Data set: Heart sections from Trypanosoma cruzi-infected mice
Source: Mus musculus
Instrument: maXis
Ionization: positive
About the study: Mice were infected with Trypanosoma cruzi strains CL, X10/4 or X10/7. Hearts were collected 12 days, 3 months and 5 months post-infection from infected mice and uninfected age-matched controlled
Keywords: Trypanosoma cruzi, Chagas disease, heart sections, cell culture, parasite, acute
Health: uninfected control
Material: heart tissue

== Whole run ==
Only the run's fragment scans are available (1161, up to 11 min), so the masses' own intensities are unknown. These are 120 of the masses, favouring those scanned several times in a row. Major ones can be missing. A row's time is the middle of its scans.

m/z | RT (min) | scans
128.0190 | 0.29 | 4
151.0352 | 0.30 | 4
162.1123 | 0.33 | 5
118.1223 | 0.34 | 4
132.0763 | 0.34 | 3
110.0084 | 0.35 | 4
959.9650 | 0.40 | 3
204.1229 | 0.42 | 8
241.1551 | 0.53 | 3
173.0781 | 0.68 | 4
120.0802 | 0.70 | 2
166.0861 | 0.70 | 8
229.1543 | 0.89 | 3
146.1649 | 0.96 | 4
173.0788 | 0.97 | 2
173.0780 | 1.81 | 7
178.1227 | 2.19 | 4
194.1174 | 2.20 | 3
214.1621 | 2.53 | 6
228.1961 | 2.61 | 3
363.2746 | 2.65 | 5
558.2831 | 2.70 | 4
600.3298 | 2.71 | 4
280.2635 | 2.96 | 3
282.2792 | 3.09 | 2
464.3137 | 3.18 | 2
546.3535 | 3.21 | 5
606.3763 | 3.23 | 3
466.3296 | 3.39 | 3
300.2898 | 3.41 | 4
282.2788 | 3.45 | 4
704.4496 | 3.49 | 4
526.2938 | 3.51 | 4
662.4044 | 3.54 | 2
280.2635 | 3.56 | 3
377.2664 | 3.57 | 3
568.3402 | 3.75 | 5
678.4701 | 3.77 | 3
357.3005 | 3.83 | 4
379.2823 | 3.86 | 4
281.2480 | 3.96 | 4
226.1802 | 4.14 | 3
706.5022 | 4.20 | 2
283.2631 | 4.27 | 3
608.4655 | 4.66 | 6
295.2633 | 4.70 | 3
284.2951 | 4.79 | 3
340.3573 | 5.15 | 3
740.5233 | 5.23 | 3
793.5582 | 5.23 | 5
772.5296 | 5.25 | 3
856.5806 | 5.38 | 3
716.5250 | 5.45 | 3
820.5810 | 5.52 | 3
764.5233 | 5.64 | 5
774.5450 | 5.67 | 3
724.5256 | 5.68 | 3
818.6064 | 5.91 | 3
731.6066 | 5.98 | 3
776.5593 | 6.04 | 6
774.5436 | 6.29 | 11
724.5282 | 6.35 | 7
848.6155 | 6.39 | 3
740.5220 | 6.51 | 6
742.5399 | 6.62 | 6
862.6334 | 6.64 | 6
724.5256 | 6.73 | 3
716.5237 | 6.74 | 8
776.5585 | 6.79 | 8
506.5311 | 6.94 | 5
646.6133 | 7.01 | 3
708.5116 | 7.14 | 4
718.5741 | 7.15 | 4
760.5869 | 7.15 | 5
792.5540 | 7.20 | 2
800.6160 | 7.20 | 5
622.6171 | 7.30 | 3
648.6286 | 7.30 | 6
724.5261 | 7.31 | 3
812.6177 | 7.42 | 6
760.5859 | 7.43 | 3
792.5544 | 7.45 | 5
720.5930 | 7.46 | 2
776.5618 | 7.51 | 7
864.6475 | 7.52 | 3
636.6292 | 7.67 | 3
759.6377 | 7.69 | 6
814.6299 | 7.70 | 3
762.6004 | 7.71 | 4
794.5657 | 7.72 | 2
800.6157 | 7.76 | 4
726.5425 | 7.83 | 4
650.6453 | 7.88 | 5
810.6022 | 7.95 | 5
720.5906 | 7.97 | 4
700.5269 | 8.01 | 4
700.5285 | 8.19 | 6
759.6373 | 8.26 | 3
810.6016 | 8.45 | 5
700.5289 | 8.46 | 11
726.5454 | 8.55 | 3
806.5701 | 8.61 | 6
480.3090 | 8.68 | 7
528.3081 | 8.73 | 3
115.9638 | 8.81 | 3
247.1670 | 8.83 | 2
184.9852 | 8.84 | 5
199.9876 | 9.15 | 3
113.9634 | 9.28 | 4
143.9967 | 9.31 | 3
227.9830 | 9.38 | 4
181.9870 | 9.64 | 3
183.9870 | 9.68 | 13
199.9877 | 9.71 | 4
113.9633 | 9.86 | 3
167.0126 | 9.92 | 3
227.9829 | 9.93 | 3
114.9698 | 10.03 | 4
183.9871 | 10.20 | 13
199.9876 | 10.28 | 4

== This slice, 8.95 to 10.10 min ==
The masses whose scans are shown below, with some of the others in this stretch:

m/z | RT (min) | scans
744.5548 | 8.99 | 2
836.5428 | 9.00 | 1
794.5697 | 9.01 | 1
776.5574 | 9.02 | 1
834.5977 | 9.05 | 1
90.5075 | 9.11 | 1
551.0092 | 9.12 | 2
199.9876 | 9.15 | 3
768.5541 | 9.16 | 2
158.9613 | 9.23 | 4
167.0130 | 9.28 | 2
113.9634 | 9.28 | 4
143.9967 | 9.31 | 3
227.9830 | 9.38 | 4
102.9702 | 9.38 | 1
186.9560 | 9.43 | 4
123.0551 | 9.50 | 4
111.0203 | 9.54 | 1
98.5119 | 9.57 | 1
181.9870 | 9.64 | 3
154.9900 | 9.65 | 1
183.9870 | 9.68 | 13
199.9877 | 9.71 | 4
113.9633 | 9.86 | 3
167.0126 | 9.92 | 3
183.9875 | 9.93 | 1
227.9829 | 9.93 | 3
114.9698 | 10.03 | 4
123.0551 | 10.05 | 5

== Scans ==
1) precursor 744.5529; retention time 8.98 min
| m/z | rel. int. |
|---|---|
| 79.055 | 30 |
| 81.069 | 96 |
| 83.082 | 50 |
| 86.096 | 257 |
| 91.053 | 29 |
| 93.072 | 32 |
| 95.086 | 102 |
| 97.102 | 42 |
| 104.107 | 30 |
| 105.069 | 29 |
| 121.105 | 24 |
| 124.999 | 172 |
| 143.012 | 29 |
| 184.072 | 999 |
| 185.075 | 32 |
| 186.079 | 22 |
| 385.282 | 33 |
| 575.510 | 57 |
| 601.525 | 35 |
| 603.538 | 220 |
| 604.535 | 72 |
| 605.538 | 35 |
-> Ion formula C41H79NO8P+; adduct and structure open. Estimated probability 0.99. Class: Glycerophospholipids.
Peak assignments:
  m/z 95.086 C7H11+
  m/z 86.096 C5H12N+
  m/z 81.069 C6H9+

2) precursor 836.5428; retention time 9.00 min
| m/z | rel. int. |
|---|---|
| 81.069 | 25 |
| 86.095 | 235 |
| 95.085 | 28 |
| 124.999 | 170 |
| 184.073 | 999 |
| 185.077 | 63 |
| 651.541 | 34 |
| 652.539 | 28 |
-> Tentative composition C44H80NNaO10P+. This ion alone may not settle the call. Estimated probability 0.83.
Peak assignments:
  m/z 86.095 C5H12N+

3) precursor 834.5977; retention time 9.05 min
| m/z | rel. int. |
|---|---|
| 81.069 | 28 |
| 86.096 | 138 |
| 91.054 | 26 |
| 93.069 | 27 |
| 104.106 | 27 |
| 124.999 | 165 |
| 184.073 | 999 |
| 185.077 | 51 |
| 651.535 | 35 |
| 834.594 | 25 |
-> phosphatidylcholine; PC 40:6; C48H84NO8P; [M+H]+.
Peak assignments:
  m/z 834.594 precursor
  m/z 86.096 C5H12N+

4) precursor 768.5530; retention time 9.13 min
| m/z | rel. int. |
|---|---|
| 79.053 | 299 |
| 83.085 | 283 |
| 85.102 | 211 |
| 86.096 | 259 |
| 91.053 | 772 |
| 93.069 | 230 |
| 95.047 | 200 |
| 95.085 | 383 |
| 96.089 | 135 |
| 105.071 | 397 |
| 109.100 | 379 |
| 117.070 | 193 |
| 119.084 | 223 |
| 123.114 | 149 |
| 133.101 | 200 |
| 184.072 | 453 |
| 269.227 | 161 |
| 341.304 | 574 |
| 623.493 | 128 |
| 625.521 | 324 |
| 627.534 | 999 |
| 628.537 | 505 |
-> Ion formula C43H79NO8P+; adduct and structure open. Estimated probability 0.99. Class: Glycerophospholipids.
Peak assignments:
  m/z 628.537 C37H75NO4P+ (loss of C6H4O4)
  m/z 627.534 C41H71O4+ (loss of C2H8NO4P)
  m/z 625.521 C41H69O4+
  m/z 341.304 C21H41O3+
  m/z 269.227 C20H29+
  m/z 133.101 C10H13+
  m/z 119.084 C9H11+
  m/z 117.070 C9H9+
  m/z 109.100 C8H13+
  m/z 105.071 C8H9+
  m/z 95.085 C7H11+
  m/z 93.069 C7H9+
  m/z 91.053 C7H7+
  m/z 86.096 C5H12N+
  m/z 83.085 C6H11+
  m/z 79.053 C6H7+

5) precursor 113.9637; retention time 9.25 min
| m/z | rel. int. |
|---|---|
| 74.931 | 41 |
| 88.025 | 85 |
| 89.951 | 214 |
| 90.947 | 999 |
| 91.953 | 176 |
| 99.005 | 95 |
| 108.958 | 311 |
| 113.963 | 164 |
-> Likely iron adduct ion: FeC2H4NO+. A better scan would help confirm this. Estimated probability 0.94.

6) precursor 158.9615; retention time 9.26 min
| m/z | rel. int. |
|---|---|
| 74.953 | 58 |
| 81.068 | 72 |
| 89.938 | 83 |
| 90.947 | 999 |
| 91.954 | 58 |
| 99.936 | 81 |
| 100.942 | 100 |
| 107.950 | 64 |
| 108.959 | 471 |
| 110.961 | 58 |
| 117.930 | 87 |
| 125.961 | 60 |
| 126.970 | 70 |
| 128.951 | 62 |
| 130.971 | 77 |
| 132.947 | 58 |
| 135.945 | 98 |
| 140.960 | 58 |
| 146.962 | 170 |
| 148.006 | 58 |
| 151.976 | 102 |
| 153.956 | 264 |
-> Likely salt cluster ion. Estimated probability 0.80.

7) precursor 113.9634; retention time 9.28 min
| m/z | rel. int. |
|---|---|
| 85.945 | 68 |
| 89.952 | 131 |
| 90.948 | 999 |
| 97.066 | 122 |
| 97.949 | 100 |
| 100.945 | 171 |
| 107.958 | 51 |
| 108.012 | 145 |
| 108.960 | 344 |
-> Likely inorganic or metal-containing ion. Estimated probability 0.80.

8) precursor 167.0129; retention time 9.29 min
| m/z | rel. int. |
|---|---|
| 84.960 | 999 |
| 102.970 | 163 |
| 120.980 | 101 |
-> Likely inorganic or metal-containing ion. Estimated probability 0.80.

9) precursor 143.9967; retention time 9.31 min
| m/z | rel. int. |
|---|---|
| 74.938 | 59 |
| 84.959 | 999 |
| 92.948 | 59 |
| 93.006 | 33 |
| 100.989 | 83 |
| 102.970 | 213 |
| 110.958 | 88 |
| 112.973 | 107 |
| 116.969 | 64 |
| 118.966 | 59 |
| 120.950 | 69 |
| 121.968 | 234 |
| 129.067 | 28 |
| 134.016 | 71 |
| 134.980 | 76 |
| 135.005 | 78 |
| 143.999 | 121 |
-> Likely inorganic or metal-containing ion. A better scan would help confirm this. Estimated probability 0.51.

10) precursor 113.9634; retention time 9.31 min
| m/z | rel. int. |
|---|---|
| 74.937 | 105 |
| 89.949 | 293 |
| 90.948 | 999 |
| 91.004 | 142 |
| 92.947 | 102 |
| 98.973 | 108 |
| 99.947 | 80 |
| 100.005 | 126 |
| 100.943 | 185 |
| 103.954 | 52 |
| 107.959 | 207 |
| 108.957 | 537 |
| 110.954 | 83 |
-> Likely inorganic or metal-containing ion. A better scan would help confirm this. Estimated probability 0.73.

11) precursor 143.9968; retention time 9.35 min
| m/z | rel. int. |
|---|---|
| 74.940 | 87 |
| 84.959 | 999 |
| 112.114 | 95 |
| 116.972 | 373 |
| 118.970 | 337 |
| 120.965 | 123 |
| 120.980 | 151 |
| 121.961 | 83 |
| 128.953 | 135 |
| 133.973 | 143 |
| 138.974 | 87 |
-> Likely inorganic or metal-containing ion. A better scan would help confirm this. Estimated probability 0.60.

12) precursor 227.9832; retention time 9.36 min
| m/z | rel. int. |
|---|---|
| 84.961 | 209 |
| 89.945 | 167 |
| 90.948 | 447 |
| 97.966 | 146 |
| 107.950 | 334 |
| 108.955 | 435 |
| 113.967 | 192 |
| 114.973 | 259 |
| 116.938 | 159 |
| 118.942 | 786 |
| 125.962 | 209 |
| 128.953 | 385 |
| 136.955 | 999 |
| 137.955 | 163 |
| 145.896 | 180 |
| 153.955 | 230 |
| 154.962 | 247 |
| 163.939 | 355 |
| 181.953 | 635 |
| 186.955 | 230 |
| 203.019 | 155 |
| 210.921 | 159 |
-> Likely inorganic or metal-containing ion. Estimated probability 0.80.

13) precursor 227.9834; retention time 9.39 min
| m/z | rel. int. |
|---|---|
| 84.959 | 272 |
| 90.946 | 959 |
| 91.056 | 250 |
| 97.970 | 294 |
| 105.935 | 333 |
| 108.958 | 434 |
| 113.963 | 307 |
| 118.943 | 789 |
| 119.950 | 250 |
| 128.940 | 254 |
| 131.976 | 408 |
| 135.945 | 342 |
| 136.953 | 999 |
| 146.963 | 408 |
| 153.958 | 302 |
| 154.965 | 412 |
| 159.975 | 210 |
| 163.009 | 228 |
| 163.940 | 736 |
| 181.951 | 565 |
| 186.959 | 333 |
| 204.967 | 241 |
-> Likely inorganic or metal-containing ion. Estimated probability 0.80.

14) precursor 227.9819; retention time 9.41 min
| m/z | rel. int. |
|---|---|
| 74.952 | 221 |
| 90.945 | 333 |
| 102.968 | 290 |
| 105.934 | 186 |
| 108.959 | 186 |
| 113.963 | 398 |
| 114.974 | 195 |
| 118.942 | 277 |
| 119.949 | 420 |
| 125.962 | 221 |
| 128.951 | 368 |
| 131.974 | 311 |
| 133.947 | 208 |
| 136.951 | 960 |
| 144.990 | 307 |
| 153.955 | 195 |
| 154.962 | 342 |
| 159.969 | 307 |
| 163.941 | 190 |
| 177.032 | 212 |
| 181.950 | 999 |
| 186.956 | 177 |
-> Likely inorganic or metal-containing ion. A better scan would help confirm this. Estimated probability 0.78.

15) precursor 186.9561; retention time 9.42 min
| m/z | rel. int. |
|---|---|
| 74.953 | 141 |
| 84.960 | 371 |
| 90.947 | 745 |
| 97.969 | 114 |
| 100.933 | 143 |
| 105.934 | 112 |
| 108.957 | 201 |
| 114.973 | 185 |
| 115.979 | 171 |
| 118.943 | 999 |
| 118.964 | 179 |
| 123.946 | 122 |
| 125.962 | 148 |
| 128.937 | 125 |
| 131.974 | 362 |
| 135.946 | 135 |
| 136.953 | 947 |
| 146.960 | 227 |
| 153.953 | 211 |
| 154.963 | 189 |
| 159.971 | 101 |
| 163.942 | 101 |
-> Likely inorganic or metal-containing ion. Estimated probability 0.80.

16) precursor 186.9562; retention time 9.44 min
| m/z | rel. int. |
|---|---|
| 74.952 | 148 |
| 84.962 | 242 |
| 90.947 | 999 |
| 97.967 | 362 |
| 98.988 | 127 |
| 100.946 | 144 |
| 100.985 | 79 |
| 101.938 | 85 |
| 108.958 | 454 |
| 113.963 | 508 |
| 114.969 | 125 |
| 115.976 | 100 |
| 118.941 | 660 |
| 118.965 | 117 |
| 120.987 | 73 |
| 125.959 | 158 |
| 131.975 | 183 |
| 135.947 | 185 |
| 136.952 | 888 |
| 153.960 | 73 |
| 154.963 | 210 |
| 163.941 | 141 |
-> Likely inorganic or metal-containing ion. Estimated probability 0.80.

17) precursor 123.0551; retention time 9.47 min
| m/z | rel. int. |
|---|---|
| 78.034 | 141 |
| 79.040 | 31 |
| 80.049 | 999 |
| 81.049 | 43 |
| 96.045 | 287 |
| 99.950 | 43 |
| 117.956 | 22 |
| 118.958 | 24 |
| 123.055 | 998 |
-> [M+H]+ of C6H6N2O, probably Nicotinamide, NC(=O)c1cccnc1. Estimated probability 0.89.
Ranked candidates for C6H6N2O [M+H]+:
  Nicotinamide, NC(=O)c1cccnc1, p=0.89
  none of these, p=0.11
Peak assignments:
  m/z 123.055 precursor
  m/z 96.045 C5H6NO+ (loss of HCN)
  m/z 80.049 C5H6N+ (loss of HNCO)
  m/z 78.034 C5H4N+ (loss of CH3NO)

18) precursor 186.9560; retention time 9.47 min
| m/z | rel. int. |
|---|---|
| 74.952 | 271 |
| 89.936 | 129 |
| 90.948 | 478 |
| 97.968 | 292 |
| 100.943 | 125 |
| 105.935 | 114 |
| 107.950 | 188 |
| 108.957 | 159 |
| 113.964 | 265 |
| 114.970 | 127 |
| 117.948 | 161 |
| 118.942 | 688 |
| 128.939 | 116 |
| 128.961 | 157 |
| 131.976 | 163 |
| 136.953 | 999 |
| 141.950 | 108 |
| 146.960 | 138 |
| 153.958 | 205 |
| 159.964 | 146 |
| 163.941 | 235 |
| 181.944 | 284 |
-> Likely inorganic or metal-containing ion. A better scan would help confirm this. Estimated probability 0.78.

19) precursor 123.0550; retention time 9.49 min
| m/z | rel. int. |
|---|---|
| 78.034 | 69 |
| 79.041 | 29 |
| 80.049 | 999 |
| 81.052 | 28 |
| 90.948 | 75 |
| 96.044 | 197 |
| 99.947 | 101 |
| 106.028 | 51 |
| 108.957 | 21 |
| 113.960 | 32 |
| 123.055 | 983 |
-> [M+H]+ of C6H6N2O, probably Nicotinamide, NC(=O)c1cccnc1. Estimated probability 0.88. Class: Pyridines and derivatives.
Ranked candidates for C6H6N2O [M+H]+:
  Nicotinamide, NC(=O)c1cccnc1, p=0.88
  none of these, p=0.12
Peak assignments:
  m/z 123.055 precursor
  m/z 106.028 C6H4NO+ (loss of NH3)
  m/z 96.044 C5H6NO+ (loss of HCN)
  m/z 80.049 C5H6N+ (loss of HNCO)
  m/z 78.034 C5H4N+ (loss of CH3NO)

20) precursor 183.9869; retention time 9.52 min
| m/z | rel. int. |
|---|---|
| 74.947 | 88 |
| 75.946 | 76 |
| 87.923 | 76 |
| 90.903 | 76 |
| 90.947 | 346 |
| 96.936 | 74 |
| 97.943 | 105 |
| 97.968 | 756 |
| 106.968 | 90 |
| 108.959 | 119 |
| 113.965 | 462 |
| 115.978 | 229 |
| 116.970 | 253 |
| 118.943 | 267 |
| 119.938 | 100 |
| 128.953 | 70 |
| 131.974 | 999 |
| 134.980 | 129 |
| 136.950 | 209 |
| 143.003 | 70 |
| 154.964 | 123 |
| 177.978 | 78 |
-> Likely inorganic or metal-containing ion. Estimated probability 0.80.

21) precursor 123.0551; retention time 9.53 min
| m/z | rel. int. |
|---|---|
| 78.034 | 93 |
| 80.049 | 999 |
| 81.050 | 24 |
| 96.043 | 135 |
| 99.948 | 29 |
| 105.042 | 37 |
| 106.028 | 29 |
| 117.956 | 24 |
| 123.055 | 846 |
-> [M+H]+ of C6H6N2O, probably Nicotinamide, NC(=O)c1cccnc1. Estimated probability 0.89. Class: Pyridines and derivatives.
Ranked candidates for C6H6N2O [M+H]+:
  Nicotinamide, NC(=O)c1cccnc1, p=0.89
  none of these, p=0.11
Peak assignments:
  m/z 123.055 precursor
  m/z 96.043 C5H6NO+ (loss of HCN)
  m/z 80.049 C5H6N+ (loss of HNCO)
  m/z 78.034 C5H4N+ (loss of CH3NO)

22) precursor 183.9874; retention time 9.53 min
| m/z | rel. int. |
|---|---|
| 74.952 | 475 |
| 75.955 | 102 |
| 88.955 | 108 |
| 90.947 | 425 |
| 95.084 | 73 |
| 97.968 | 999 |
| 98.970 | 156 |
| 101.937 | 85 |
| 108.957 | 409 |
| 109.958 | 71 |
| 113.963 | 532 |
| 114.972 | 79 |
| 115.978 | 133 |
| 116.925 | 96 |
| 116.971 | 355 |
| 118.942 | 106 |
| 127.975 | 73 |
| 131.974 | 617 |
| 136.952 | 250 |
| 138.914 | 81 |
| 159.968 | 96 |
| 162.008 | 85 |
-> Likely inorganic or metal-containing ion. Estimated probability 0.80.

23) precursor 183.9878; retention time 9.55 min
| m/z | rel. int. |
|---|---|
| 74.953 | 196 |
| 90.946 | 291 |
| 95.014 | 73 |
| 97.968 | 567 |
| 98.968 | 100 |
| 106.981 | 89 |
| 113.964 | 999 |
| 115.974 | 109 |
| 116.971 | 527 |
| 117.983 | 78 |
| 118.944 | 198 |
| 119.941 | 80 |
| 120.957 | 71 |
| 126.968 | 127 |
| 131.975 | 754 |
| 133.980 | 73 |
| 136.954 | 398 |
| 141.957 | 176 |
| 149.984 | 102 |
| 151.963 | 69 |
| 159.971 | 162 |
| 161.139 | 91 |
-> Likely inorganic or metal-containing ion. Estimated probability 0.80.

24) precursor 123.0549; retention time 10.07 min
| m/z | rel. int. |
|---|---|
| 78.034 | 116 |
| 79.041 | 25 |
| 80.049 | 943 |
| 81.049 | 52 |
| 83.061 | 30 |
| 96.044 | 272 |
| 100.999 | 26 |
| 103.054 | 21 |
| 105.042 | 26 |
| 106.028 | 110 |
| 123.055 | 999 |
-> Best structure, with high confidence: Nicotinamide, NC(=O)c1cccnc1 (C6H6N2O, [M+H]+). Estimated probability 0.90. Class: Pyridines and derivatives.
Ranked candidates for C6H6N2O [M+H]+:
  Nicotinamide, NC(=O)c1cccnc1, p=0.90
  none of these, p=0.10
Peak assignments:
  m/z 123.055 precursor
  m/z 106.028 C6H4NO+ (loss of NH3)
  m/z 96.044 C5H6NO+ (loss of HCN)
  m/z 80.049 C5H6N+ (loss of HNCO)
  m/z 78.034 C5H4N+ (loss of CH3NO)

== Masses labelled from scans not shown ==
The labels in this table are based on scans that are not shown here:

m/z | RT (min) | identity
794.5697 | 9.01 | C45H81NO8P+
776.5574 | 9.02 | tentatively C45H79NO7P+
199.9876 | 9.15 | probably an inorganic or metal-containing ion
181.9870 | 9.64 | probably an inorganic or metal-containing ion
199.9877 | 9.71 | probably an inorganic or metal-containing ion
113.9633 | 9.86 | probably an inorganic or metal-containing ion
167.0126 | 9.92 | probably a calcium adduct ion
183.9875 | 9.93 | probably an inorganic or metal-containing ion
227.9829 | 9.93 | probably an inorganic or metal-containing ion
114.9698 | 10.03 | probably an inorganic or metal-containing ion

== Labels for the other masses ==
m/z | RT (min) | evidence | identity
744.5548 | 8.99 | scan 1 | C41H79NO8P+
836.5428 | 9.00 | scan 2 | tentatively C44H80NNaO10P+
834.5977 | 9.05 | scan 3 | PC 40:6, C48H84NO8P [M+H]+
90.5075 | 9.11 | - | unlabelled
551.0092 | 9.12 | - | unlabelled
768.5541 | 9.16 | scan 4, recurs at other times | C43H79NO8P+ (perhaps background, or a peak's tail)
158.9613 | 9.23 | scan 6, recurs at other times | probably a salt cluster ion (perhaps background, or a peak's tail)
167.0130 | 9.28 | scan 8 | probably an inorganic or metal-containing ion
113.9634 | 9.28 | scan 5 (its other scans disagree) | probably an iron adduct ion
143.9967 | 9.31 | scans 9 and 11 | probably an inorganic or metal-containing ion
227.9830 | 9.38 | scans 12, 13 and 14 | probably an inorganic or metal-containing ion
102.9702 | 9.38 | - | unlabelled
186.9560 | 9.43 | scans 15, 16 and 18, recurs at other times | probably an inorganic or metal-containing ion (perhaps background, or a peak's tail)
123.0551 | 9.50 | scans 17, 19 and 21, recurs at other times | likely Nicotinamide, C6H6N2O [M+H]+ (perhaps background, or a peak's tail)
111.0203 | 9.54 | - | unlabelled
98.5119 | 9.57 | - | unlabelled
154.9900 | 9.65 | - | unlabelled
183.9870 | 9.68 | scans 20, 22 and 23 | probably an inorganic or metal-containing ion
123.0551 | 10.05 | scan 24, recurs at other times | Nicotinamide, C6H6N2O [M+H]+ (perhaps background, or a peak's tail)